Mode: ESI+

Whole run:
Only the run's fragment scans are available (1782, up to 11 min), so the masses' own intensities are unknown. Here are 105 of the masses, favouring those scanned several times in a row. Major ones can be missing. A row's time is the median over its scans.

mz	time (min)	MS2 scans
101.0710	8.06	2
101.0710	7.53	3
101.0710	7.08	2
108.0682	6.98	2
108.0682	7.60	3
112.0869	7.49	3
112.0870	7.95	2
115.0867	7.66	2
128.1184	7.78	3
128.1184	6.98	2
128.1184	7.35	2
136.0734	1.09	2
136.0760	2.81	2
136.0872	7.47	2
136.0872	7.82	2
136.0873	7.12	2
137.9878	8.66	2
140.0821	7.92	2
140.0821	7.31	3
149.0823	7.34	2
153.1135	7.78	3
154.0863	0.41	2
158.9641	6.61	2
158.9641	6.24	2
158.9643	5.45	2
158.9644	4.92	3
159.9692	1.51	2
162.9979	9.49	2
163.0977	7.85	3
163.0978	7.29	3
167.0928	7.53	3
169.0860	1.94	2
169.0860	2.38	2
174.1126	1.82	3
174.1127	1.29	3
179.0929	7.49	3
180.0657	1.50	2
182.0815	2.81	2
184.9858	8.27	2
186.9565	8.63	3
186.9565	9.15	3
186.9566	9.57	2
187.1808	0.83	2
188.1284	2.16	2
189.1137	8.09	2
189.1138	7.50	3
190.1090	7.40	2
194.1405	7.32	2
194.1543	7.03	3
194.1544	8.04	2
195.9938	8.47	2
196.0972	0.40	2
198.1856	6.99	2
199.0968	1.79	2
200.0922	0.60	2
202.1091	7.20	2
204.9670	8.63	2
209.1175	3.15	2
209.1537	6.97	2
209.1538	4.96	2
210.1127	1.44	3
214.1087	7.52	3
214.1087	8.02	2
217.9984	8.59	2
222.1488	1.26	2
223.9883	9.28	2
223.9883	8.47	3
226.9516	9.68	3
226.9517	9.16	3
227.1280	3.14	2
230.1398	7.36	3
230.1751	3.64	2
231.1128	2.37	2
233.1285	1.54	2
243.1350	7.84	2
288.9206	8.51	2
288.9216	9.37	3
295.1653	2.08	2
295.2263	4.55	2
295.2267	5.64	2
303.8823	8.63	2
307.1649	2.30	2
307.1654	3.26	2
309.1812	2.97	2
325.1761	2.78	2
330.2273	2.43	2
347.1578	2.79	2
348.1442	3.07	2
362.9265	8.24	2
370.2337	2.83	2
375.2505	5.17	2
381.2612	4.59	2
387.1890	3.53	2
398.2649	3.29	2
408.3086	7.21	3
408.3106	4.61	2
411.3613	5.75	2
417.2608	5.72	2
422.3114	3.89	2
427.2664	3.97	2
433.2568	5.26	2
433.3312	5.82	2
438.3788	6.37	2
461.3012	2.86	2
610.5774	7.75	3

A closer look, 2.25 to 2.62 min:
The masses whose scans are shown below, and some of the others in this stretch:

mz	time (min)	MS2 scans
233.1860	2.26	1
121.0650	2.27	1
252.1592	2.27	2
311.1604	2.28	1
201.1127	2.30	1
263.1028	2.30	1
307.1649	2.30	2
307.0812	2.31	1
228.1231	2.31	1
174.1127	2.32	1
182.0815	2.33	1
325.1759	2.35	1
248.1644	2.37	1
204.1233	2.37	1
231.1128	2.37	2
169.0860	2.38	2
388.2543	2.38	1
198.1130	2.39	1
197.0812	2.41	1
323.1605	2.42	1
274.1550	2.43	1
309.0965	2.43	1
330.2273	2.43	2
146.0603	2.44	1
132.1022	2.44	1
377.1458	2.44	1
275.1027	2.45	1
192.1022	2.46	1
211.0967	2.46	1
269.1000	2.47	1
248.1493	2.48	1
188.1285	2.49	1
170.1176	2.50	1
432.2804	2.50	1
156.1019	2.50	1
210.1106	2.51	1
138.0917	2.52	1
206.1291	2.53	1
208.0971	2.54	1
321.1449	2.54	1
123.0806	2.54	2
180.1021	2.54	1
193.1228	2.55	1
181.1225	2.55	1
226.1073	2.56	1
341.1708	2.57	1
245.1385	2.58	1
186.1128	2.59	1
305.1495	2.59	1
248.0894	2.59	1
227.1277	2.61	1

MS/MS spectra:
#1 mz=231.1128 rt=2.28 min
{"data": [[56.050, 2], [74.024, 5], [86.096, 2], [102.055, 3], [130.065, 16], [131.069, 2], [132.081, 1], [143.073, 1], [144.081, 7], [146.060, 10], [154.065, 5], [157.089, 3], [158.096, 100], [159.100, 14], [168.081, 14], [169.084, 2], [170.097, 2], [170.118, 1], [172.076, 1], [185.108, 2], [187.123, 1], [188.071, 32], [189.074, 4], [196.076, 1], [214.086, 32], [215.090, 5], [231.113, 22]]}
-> Level 2: Tetrahydroharman-3-carboxylic acid | C13H14N2O2 | [M+H]+ | c1ccc2[nH]c3c(c2c1)CC(C(=O)O)NC3C.
Annotated peaks:
  231.113 C13H15N2O2+ (precursor)
  214.086 C13H12NO2+ (NH3 lost)
  196.076 C13H10NO+ (H2O + NH3 lost)
  188.071 C11H10NO2+ (C2H5N lost)
  187.123 C12H15N2+ (CO2 lost)
  185.108 C12H13N2+ (CH2O2 lost)
  172.076 C11H10NO+ (C2H5NO lost)
  170.097 C12H12N+ (CH3NO2 lost)
  168.081 C12H10N+ (CH5NO2 lost)
  158.096 C11H12N+ (C2H3NO2 lost)
  154.065 C11H8N+ (C2H7NO2 lost)
  146.060 C9H8NO+ (C4H7NO lost)
  144.081 C10H10N+ (C3H5NO2 lost)
  132.081 C9H10N+ (C4H5NO2 lost)
  130.065 C9H8N+ indolylmethyl (quinolinium)
  102.055 C4H8NO2+ (C9H7N lost)
  74.024 C2H4NO2+ (C11H11N lost)
  56.050 C3H6N+ (C10H9NO2 lost)

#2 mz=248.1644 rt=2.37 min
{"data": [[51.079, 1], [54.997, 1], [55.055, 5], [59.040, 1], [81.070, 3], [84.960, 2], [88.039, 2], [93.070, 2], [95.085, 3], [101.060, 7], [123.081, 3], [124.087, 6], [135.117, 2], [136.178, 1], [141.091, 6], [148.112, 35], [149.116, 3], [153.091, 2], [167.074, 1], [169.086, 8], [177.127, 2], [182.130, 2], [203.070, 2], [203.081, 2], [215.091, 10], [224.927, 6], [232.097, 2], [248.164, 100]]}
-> Ion C15H22NO2+, likely [M+H]+ of C15H21NO2; structure open.
Annotated peaks:
  248.164 C15H22NO2+ (precursor)
  177.127 C12H17O+ (C3H5NO lost)
  153.091 C9H13O2+ (C6H9N lost)
  148.112 C10H14N+ (C5H8O2 lost)
  141.091 C8H13O2+ (C7H9N lost)
  135.117 C10H15+ (C5H7NO2 lost)
  123.081 C8H11O+ (C7H11NO lost)
  101.060 C5H9O2+ (C10H13N lost)
  95.085 C7H11+ (C8H11NO2 lost)
  93.070 C7H9+ (C8H13NO2 lost)
  88.039 C3H6NO2+ (C12H16 lost)
  81.070 C6H9+ (C9H13NO2 lost)
  55.055 C4H7+ (C11H15NO2 lost)

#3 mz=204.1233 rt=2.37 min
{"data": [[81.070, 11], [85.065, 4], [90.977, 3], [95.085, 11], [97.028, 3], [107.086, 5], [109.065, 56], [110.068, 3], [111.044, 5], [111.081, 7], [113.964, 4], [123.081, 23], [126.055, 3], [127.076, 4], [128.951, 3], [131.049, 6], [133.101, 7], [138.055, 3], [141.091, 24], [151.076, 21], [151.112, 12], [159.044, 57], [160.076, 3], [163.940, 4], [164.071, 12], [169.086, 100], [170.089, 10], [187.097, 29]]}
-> Ion C9H18NO4+, likely [M+NH4]+ of C9H14O4; structure open.
Annotated peaks:
  187.097 C9H15O4+ (NH3 lost)
  169.086 C9H13O3+ (H2O + NH3 lost)
  151.076 C9H11O2+ (2 H2O + NH3 lost)
  141.091 C8H13O2+ (CH5NO2 lost)
  127.076 C7H11O2+ (C2H7NO2 lost)
  123.081 C8H11O+
  111.081 C7H11O+ (C2H7NO3 lost)
  111.044 C6H7O2+
  109.065 C7H9O+
  107.086 C8H11+
  95.085 C7H11+ (C2H7NO4 lost)
  81.070 C6H9+ (C3H9NO4 lost)
Structure candidates for C9H14O4 [M+NH4]+, most likely first:
  1,1-Cyclopentanediacetic acid, O=C(O)CC1(CC(=O)O)CCCC1 (0.18)
  not listed (0.82)

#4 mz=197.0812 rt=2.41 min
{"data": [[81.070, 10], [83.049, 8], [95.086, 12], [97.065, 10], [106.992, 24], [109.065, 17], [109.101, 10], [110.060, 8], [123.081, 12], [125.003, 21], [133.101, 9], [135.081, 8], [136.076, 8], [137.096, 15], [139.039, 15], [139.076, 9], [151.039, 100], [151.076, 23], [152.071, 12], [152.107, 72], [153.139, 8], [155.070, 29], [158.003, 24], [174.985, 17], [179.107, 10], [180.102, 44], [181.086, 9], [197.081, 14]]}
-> Tentative composition C10H13O4+.
Annotated peaks:
  197.081 C10H13O4+ (precursor)
  155.070 C8H11O3+ (C2H2O lost)
  151.076 C9H11O2+ (CH2O2 lost)
  151.039 C8H7O3+ (C2H6O lost)
  139.076 C8H11O2+ (C2H2O2 lost)
  139.039 C7H7O3+ (C3H6O lost)
  135.081 C9H11O+ (CH2O3 lost)
  123.081 C8H11O+ (C2H2O3 lost)
  109.101 C8H13+ (C2O4 lost)
  109.065 C7H9O+ (C3H4O3 lost)
  97.065 C6H9O+ (C4H4O3 lost)
  95.086 C7H11+ (C3H2O4 lost)
  83.049 C5H7O+ (C5H6O3 lost)
  81.070 C6H9+ (C4H4O4 lost)
Structure candidates for C10H12O4 [M+H]+, most likely first:
  Cantharidin, CC12C(=O)OC(=O)C1(C)C1CCC2O1 (0.26)
  not listed (0.74)

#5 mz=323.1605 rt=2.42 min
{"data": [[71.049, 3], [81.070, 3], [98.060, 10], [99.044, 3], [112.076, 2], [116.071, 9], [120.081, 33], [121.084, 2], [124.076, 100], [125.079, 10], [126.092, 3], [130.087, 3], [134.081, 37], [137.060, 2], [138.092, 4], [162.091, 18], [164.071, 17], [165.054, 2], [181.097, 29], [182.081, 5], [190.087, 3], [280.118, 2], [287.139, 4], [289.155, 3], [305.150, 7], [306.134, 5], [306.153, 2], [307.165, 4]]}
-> The ion is C16H23N2O5+.
Annotated peaks:
  306.134 C16H20NO5+ (NH3 lost)
  305.150 C16H21N2O4+ (H2O lost)
  182.081 C9H12NO3+ (C7H11NO2 lost)
  181.097 C9H13N2O2+ (C7H10O3 lost)
  164.071 C9H10NO2+ (C7H13NO3 lost)
  162.091 C10H12NO+ (C6H11NO4 lost)
  138.092 C8H12NO+ (C8H11NO4 lost)
  134.081 C5H12NO3+ (C11H11NO2 lost)
  124.076 C7H10NO+ (C9H13NO4 lost)
  120.081 C8H10N+
  116.071 C5H10NO2+
  98.060 C5H8NO+

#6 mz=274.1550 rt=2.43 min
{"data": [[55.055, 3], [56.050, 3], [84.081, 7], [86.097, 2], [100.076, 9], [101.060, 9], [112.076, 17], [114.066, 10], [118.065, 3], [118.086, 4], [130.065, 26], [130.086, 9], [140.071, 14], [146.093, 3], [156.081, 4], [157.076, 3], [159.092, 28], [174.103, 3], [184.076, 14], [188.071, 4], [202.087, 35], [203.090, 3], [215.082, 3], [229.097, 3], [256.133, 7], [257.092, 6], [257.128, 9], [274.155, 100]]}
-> C15H20N3O2+ fits the precursor's mass; [M+H]+ of C15H19N3O2. Structure not assigned.
Annotated peaks:
  274.155 C15H20N3O2+ (precursor)
  229.097 C13H13N2O2+ (C2H7N lost)
  215.082 C12H11N2O2+ (C3H9N lost)
  202.087 C12H12NO2+ (C3H8N2 lost)
  188.071 C11H10NO2+ (C4H10N2 lost)
  184.076 C12H10NO+ (C3H10N2O lost)
  174.103 C10H12N3+ (C5H8O2 lost)
  159.092 C10H11N2+ (C5H9NO2 lost)
  157.076 C10H9N2+ (C5H11NO2 lost)
  156.081 C11H10N+ (C4H10N2O2 lost)
  146.093 C5H12N3O2+ (C10H8 lost)
  140.071 C7H10NO2+ (C8H10N2 lost)
  130.086 C6H12NO2+ (C9H8N2 lost)
  130.065 C9H8N+ (C6H12N2O2 lost)
  118.086 C5H12NO2+ (C10H8N2 lost)
  118.065 C8H8N+ (C7H12N2O2 lost)
  114.066 C4H8N3O+ (C11H12O lost)
  112.076 C6H10NO+ (C9H10N2O lost)
  101.060 C5H9O2+ (C10H11N3 lost)
  100.076 C5H10NO+ (C10H10N2O lost)
  86.097 C5H12N+ (C10H8N2O2 lost)
  84.081 C5H10N+ (C10H10N2O2 lost)
  56.050 C3H6N+
  55.055 C4H7+

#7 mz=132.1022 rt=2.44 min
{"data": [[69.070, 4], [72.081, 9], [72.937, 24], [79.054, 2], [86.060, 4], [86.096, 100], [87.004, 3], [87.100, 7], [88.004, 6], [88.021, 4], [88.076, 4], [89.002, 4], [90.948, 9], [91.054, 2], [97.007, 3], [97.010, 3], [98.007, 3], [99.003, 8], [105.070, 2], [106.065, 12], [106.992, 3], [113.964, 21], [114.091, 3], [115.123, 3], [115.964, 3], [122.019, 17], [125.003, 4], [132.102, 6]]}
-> Ion C6H14NO2+, likely [M+H]+ of C6H13NO2; structure open.
Annotated peaks:
  132.102 C6H14NO2+ (precursor)
  88.076 C4H10NO+ (C2H4O lost)
  86.096 C5H12N+ (CH2O2 lost)
  72.081 C4H10N+ (C2H4O2 lost)
Structure candidates for C6H13NO2 [M+H]+, most likely first:
  Leucine, CC(C)CC(N)C(=O)O (0.28)
  Isoleucine, CCC(C)C(N)C(=O)O (0.12)
  Norleucine, CCCCC(N)C(=O)O (0.05)
  not listed (0.55)

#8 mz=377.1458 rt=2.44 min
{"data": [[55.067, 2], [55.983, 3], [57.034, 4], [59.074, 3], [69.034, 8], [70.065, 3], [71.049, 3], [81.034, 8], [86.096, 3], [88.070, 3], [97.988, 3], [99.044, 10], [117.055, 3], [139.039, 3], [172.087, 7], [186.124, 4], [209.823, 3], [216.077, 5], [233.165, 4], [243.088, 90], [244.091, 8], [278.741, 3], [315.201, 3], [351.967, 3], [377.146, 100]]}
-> C17H20N4O6, [M+H]+: Riboflavin or an isomer (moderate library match). Cc1cc2nc3c(=O)[nH]c(=O)nc-3n(CC(O)C(O)C(O)CO)c2cc1C. Class: Organoheterocyclic compounds > Pteridines and derivatives.
Annotated peaks:
  377.146 C17H21N4O6+ (precursor)
  243.088 C12H11N4O2+ (C5H10O4 lost)
  216.077 C11H10N3O2+ (C6H11NO4 lost)
  172.087 C10H10N3+
  117.055 C5H9O3+
  99.044 C5H7O2+
  81.034 C5H5O+
  71.049 C4H7O+
  69.034 C4H5O+
  57.034 C3H5O+

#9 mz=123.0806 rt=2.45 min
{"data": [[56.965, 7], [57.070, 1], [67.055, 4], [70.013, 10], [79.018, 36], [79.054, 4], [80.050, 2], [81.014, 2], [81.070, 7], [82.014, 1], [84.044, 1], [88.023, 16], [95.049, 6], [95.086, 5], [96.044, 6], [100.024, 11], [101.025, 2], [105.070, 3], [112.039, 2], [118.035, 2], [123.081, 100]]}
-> Ion C8H11O+, likely [M+H]+ of C8H10O; structure open.
Annotated peaks:
  123.081 C8H11O+ (precursor)
  105.070 C8H9+ (H2O lost)
  95.086 C7H11+ (CO lost)
  95.049 C6H7O+ (C2H4 lost)
  81.070 C6H9+ (C2H2O lost)
  79.054 C6H7+ (C2H4O lost)
  79.018 C5H3O+ (C3H8 lost)
  67.055 C5H7+ (C3H4O lost)

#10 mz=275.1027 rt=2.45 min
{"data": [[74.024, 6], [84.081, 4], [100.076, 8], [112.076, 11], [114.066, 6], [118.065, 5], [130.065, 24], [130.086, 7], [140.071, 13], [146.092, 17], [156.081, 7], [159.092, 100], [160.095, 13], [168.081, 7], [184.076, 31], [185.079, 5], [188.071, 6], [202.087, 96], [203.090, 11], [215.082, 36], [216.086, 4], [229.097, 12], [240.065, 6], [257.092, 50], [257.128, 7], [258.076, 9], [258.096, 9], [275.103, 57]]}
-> Best formula C14H14N2O4 as [M+H]+; not identified further.
Annotated peaks:
  275.103 C14H15N2O4+ (precursor)
  258.076 C14H12NO4+ (NH3 lost)
  257.092 C14H13N2O3+ (H2O lost)
  240.065 C14H10NO3+ (H2O + NH3 lost)
  229.097 C13H13N2O2+ (CH2O2 lost)
  215.082 C12H11N2O2+ (C2H4O2 lost)
  202.087 C12H12NO2+ (C2H3NO2 lost)
  188.071 C11H10NO2+ (C3H5NO2 lost)
  184.076 C12H10NO+ (C2H5NO3 lost)
  168.081 C12H10N+ (C2H5NO4 lost)
  159.092 C10H11N2+ (C4H4O4 lost)
  156.081 C11H10N+ (C3H5NO4 lost)
  140.071 C7H10NO2+ (C7H5NO2 lost)
  130.065 C9H8N+ (C5H7NO4 lost)
  118.065 C8H8N+ (C6H7NO4 lost)
  112.076 C6H10NO+ (C8H5NO3 lost)
  100.076 C5H10NO+ (C9H5NO3 lost)
  84.081 C5H10N+ (C9H5NO4 lost)
  74.024 C2H4NO2+

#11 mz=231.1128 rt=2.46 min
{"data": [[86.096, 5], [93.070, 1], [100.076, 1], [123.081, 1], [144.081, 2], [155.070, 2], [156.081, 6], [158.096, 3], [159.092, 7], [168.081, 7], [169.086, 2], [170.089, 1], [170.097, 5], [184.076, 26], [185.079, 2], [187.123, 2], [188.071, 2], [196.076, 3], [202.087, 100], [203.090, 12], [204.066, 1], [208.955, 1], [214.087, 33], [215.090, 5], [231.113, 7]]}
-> Ion C13H15N2O2+, likely [M+H]+ of C13H14N2O2; structure open.
Annotated peaks:
  231.113 C13H15N2O2+ (precursor)
  214.087 C13H12NO2+ (NH3 lost)
  202.087 C12H12NO2+ (CH3N lost)
  184.076 C12H10NO+ (CH5NO lost)
  170.097 C12H12N+ (CH3NO2 lost)
  168.081 C12H10N+ (CH5NO2 lost)
  159.092 C10H11N2+ (C3H4O2 lost)
  156.081 C11H10N+ (C2H5NO2 lost)
Structure candidates for C13H14N2O2 [M+H]+, most likely first:
  CC1(C(=O)O)NCCc2c1[nH]c1ccccc21 (0.23)
  2-{1H,2H,3H,4H,9H-pyrido[3,4-b]indol-1-yl}acetic acid, O=C(O)CC1NCCc2c1[nH]c1ccccc21 (0.17)
  CC1NCC(C(=O)O)c2c1[nH]c1ccccc21 (0.12)
  CC1(C(=O)O)NCCc2[nH]c3ccccc3c21 (0.05)
  not listed (0.43)

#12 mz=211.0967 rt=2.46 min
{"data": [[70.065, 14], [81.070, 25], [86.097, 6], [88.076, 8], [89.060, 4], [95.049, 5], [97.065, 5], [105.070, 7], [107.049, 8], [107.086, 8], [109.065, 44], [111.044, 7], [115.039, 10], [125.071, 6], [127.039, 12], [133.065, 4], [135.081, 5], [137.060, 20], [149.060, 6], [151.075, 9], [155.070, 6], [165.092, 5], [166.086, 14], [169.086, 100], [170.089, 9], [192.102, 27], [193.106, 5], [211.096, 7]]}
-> Mass differences fit C2H2O to 169.086. Low-mass fragments fit 155.070 C8H11O3+, 137.060 C8H9O2+, 127.039 C6H7O3+, 115.039 C5H7O3+, 111.044 C6H7O2+, 109.065 C7H9O+, 107.086 C8H11+, 107.049 C7H7O+, 105.070 C8H9+, 88.076 C4H10NO+, 81.070 C6H9+, 70.065 C4H8N+.

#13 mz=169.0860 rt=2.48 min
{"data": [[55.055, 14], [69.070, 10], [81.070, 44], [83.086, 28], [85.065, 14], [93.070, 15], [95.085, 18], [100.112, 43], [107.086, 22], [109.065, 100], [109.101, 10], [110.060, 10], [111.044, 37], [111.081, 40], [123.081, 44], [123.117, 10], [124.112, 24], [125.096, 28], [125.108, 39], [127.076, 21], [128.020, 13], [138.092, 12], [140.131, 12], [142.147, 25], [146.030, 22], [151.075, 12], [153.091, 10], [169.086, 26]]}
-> Comes out with scan 3, and the two masses fit one molecule, C9H14O4, as [M+NH4]+ there and [M+H-H2O]+ here. That would make the ion C9H13O3+.
Annotated peaks:
  169.086 C9H13O3+ (precursor)
  151.075 C9H11O2+ (H2O lost)
  127.076 C7H11O2+ (C2H2O lost)
  125.096 C8H13O+ (CO2 lost)
  123.081 C8H11O+ (CH2O2 lost)
  111.081 C7H11O+ (C2H2O2 lost)
  111.044 C6H7O2+ (C3H6O lost)
  109.065 C7H9O+ (C2H4O2 lost)
  107.086 C8H11+ (CH2O3 lost)
  95.085 C7H11+ (C2H2O3 lost)
  93.070 C7H9+ (C2H4O3 lost)
  85.065 C5H9O+ (C4H4O2 lost)
  83.086 C6H11+ (C3H2O3 lost)
  81.070 C6H9+ (C3H4O3 lost)
  69.070 C5H9+ (C4H4O3 lost)
  55.055 C4H7+ (C5H6O3 lost)
Structure candidates for C9H12O3 [M+H]+, most likely first:
  3-methyl-2-(3-oxobutyl)-2H-furan-5-one, CC(=O)CCC1OC(=O)C=C1C (0.08)
  CC(=O)CCC1=C(C)COC1=O (in silico) (0.04)
  not listed (0.88)

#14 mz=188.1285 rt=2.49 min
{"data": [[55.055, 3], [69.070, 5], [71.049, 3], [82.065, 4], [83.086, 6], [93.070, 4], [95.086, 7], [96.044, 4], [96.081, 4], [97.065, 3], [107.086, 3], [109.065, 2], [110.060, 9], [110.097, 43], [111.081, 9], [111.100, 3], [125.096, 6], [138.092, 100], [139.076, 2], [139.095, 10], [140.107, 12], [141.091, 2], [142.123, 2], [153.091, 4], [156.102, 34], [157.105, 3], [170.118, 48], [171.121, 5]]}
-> Ion C9H18NO3+, likely [M+H]+ of C9H17NO3; structure open.
Annotated peaks:
  170.118 C9H16NO2+ (H2O lost)
  156.102 C8H14NO2+ (CH4O lost)
  153.091 C9H13O2+ (H2O + NH3 lost)
  140.107 C8H14NO+ (CH4O2 lost)
  138.092 C8H12NO+
  125.096 C8H13O+ (CH5NO2 lost)
  111.081 C7H11O+ (C2H7NO2 lost)
  110.097 C7H12N+ (C2H6O3 lost)
  110.060 C6H8NO+
  96.081 C6H10N+ (C3H8O3 lost)
  96.044 C5H6NO+
  95.086 C7H11+ (C2H7NO3 lost)
  83.086 C6H11+ (C3H7NO3 lost)
  82.065 C5H8N+ (C4H10O3 lost)
  69.070 C5H9+ (C4H9NO3 lost)

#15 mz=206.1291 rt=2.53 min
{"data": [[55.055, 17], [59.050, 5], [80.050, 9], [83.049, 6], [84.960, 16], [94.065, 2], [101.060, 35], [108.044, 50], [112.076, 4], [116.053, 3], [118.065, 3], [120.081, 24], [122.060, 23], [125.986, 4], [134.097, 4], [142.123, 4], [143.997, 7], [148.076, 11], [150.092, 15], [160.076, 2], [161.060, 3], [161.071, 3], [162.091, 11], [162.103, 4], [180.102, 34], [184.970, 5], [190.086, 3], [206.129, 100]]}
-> Low-mass fragments fit 162.103 C9H12N3+, 150.092 C9H12NO+, 142.123 C8H16NO+, 134.097 C9H12N+, 122.060 C7H8NO+, 120.081 C8H10N+, 118.065 C8H8N+, 112.076 C6H10NO+, 108.044 C6H6NO+, 83.049 C5H7O+, 80.050 C5H6N+, 59.050 C3H7O+, 55.055 C4H7+. Often a marker: 120.081 (phenylalanine immonium); isomers are possible.

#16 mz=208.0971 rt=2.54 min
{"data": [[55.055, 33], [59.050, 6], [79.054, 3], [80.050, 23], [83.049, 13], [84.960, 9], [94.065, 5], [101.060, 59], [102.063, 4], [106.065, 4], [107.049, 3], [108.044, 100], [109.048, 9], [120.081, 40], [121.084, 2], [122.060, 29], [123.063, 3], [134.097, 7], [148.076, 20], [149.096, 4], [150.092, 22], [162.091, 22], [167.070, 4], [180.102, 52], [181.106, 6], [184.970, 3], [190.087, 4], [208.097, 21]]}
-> The ion is C11H14NO3+.
Annotated peaks:
  208.097 C11H14NO3+ (precursor)
  180.102 C10H14NO2+ (CO lost)
  167.070 C9H11O3+ (C2H3N lost)
  162.091 C10H12NO+ (CH2O2 lost)
  150.092 C9H12NO+ (C2H2O2 lost)
  148.076 C9H10NO+ (C2H4O2 lost)
  134.097 C9H12N+ (C2H2O3 lost)
  122.060 C7H8NO+ (C4H6O2 lost)
  120.081 C8H10N+ (C3H4O3 lost)
  108.044 C6H6NO+ (C5H8O2 lost)
  106.065 C7H8N+ (C4H6O3 lost)
  101.060 C5H9O2+ (C6H5NO lost)
  94.065 C6H8N+ (C5H6O3 lost)
  83.049 C5H7O+ (C6H7NO2 lost)
  80.050 C5H6N+ (C6H8O3 lost)
  59.050 C3H7O+ (C8H7NO2 lost)
  55.055 C4H7+ (C7H7NO3 lost)

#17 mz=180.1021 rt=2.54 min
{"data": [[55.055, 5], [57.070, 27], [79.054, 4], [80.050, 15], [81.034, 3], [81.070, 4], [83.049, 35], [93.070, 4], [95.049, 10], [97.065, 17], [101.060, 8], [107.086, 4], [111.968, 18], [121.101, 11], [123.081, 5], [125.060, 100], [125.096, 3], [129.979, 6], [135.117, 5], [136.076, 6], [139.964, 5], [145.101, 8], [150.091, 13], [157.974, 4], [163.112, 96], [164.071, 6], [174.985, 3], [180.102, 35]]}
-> The ion is C10H14NO2+.
Annotated peaks:
  180.102 C10H14NO2+ (precursor)
  164.071 C9H10NO2+ (CH4 lost)
  150.091 C9H12NO+ (CH2O lost)
  136.076 C8H10NO+ (C2H4O lost)
  125.060 C7H9O2+ (C3H5N lost)
  123.081 C8H11O+ (C2H3NO lost)
  121.101 C9H13+ (CHNO2 lost)
  107.086 C8H11+ (C2H3NO2 lost)
  101.060 C5H9O2+ (C5H5N lost)
  97.065 C6H9O+ (C4H5NO lost)
  95.049 C6H7O+ (C4H7NO lost)
  83.049 C5H7O+ (C5H7NO lost)
  80.050 C5H6N+ (C5H8O2 lost)
  57.070 C4H9+ (C6H5NO2 lost)
  55.055 C4H7+ (C6H7NO2 lost)

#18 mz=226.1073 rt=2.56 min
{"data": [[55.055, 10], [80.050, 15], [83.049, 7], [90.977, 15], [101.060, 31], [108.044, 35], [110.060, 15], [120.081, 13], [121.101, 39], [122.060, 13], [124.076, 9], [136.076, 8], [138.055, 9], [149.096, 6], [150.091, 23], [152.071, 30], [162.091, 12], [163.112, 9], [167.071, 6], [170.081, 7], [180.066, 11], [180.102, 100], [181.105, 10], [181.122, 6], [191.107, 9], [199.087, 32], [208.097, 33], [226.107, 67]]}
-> Ion C11H16NO4+, likely [M+H]+ of C11H15NO4; structure open.
Annotated peaks:
  226.107 C11H16NO4+ (precursor)
  208.097 C11H14NO3+ (H2O lost)
  180.102 C10H14NO2+ (CH2O2 lost)
  180.066 C9H10NO3+ (C2H6O lost)
  170.081 C8H12NO3+ (C3H4O lost)
  167.071 C9H11O3+ (C2H5NO lost)
  162.091 C10H12NO+ (CH2O2 + H2O lost)
  152.071 C8H10NO2+ (C3H6O2 lost)
  150.091 C9H12NO+ (C2H4O3 lost)
  149.096 C10H13O+ (CH3NO3 lost)
  138.055 C7H8NO2+ (C4H8O2 lost)
  136.076 C8H10NO+ (C3H6O3 lost)
  124.076 C7H10NO+ (C4H6O3 lost)
  122.060 C7H8NO+ (C4H8O3 lost)
  121.101 C9H13+ (C2H3NO4 lost)
  120.081 C8H10N+ (C3H6O4 lost)
  110.060 C6H8NO+ (C5H8O3 lost)
  108.044 C6H6NO+ (C5H10O3 lost)
  101.060 C5H9O2+ (C6H7NO2 lost)
  83.049 C5H7O+ (C6H9NO3 lost)
  80.050 C5H6N+ (C6H10O4 lost)
  55.055 C4H7+ (C7H9NO4 lost)
Structure candidates for C11H15NO4 [M+H]+, most likely first:
  5-[2-formyl-5-(hydroxymethyl)pyrrol-1-yl]pentanoic acid, O=Cc1ccc(CO)n1CCCCC(=O)O (in silico) (0.11)
  not listed (0.89)

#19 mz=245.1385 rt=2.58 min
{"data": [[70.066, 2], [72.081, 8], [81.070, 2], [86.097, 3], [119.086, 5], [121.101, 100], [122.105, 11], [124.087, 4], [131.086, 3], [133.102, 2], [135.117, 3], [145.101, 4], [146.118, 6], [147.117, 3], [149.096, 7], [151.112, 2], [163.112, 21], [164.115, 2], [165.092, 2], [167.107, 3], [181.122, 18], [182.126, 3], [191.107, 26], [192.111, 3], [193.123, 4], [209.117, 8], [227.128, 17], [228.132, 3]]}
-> Ion C12H21O5+, likely [M+H]+ of C12H20O5; structure open.
Annotated peaks:
  227.128 C12H19O4+ (H2O lost)
  209.117 C12H17O3+ (2 H2O lost)
  191.107 C12H15O2+ (3 H2O lost)
  181.122 C11H17O2+ (CH2O2 + H2O lost)
  163.112 C11H15O+
  149.096 C10H13O+
  145.101 C11H13+
  121.101 C9H13+ (C3H8O5 lost)
  119.086 C9H11+

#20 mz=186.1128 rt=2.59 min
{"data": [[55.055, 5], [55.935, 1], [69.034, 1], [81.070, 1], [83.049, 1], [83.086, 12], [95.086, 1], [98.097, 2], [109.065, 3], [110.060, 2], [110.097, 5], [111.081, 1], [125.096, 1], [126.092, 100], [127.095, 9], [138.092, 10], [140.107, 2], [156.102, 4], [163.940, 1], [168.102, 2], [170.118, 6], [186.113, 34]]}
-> The ion is C9H16NO3+.
Annotated peaks:
  186.113 C9H16NO3+ (precursor)
  156.102 C8H14NO2+ (CH2O lost)
  138.092 C8H12NO+ (CH4O2 lost)
  126.092 C7H12NO+ (C2H4O2 lost)
  110.097 C7H12N+ (C2H4O3 lost)
  83.086 C6H11+ (C3H5NO3 lost)
  55.055 C4H7+ (C5H9NO3 lost)

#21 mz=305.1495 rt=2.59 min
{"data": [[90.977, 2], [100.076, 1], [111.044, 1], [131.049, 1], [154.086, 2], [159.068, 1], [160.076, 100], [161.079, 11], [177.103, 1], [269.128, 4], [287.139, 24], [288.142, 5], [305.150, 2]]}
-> Ion C16H21N2O4+, likely [M+H]+ of C16H20N2O4; structure open. Class: Indoles and derivatives.
Annotated peaks:
  305.150 C16H21N2O4+ (precursor)
  287.139 C16H19N2O3+ (H2O lost)
  160.076 C10H10NO+ (C6H11NO3 lost)
Structure candidates for C16H20N2O4 [M+H]+, most likely first:
  O=C(O)CCCCC(=O)NCCc1c[nH]c2ccc(O)cc12 (in silico) (0.20)
  not listed (0.80)

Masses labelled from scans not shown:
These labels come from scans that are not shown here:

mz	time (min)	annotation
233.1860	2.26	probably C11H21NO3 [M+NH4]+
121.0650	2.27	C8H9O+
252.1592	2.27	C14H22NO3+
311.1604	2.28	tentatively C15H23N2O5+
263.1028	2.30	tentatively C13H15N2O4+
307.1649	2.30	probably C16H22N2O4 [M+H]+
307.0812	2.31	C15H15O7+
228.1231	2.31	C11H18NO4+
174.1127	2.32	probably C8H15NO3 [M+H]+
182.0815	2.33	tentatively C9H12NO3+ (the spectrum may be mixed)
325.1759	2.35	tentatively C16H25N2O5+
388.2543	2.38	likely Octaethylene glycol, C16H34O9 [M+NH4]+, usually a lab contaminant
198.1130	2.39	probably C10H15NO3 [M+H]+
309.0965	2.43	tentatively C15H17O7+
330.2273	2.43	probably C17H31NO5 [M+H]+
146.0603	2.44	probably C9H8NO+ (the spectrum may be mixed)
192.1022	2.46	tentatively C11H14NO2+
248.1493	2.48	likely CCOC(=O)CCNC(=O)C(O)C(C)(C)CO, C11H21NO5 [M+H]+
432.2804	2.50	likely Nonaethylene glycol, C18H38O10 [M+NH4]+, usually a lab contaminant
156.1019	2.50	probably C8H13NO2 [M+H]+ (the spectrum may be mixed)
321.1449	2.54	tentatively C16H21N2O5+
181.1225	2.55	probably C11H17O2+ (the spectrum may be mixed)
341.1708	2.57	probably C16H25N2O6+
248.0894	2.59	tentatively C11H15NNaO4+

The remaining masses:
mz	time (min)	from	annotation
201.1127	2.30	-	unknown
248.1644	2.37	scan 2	probably C15H21NO2 [M+H]+
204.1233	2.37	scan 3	probably C9H14O4 [M+NH4]+
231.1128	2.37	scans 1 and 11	putatively Tetrahydroharman-3-carboxylic acid, C13H14N2O2 [M+H]+
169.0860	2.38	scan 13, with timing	probably [M+H-H2O]+ of the molecule that gives 204.1233 (C9H14O4)
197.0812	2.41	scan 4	tentatively C10H13O4+
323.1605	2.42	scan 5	C16H23N2O5+
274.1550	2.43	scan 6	probably C15H19N3O2 [M+H]+
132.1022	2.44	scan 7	probably C6H13NO2 [M+H]+
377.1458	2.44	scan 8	tentatively Riboflavin or an isomer, C17H20N4O6 [M+H]+
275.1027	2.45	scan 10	probably C14H14N2O4 [M+H]+
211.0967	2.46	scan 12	unknown
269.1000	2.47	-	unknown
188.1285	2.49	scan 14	probably C9H17NO3 [M+H]+
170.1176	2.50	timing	probably [M+H-H2O]+ of the molecule that gives 188.1285 (C9H17NO3)
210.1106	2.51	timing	probably [M+Na]+ of the molecule that gives 188.1285 (C9H17NO3)
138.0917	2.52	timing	probably [M+H-H2O]+ of the molecule that gives 156.1019 (C8H13NO2)
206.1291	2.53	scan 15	unknown
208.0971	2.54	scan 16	C11H14NO3+
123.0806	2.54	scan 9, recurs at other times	probably C8H10O [M+H]+ (perhaps background, or a peak's tail)
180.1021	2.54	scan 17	C10H14NO2+
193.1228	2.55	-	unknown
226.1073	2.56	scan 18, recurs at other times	probably C11H15NO4 [M+H]+ (perhaps background, or a peak's tail)
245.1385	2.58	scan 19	probably C12H20O5 [M+H]+
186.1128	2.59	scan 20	C9H16NO3+
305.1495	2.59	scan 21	probably C16H20N2O4 [M+H]+
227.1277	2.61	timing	probably [M+H-H2O]+ of the molecule that gives 245.1385 (C12H20O5)

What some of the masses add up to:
- At 2.37 min, 2 masses probably come from one molecule, C9H14O4: 204.1233 [M+NH4]+ and 169.0860 [M+H-H2O]+.
- At 2.49 min, 3 masses probably come from one molecule, C9H17NO3: 188.1285 [M+H]+, 210.1106 [M+Na]+ and 170.1176 [M+H-H2O]+.
- At 2.50 min, 2 masses probably come from one molecule, C8H13NO2: 156.1019 [M+H]+ and 138.0917 [M+H-H2O]+.
- At 2.58 min, 2 masses probably come from one molecule, C12H20O5: 245.1385 [M+H]+ and 227.1277 [M+H-H2O]+.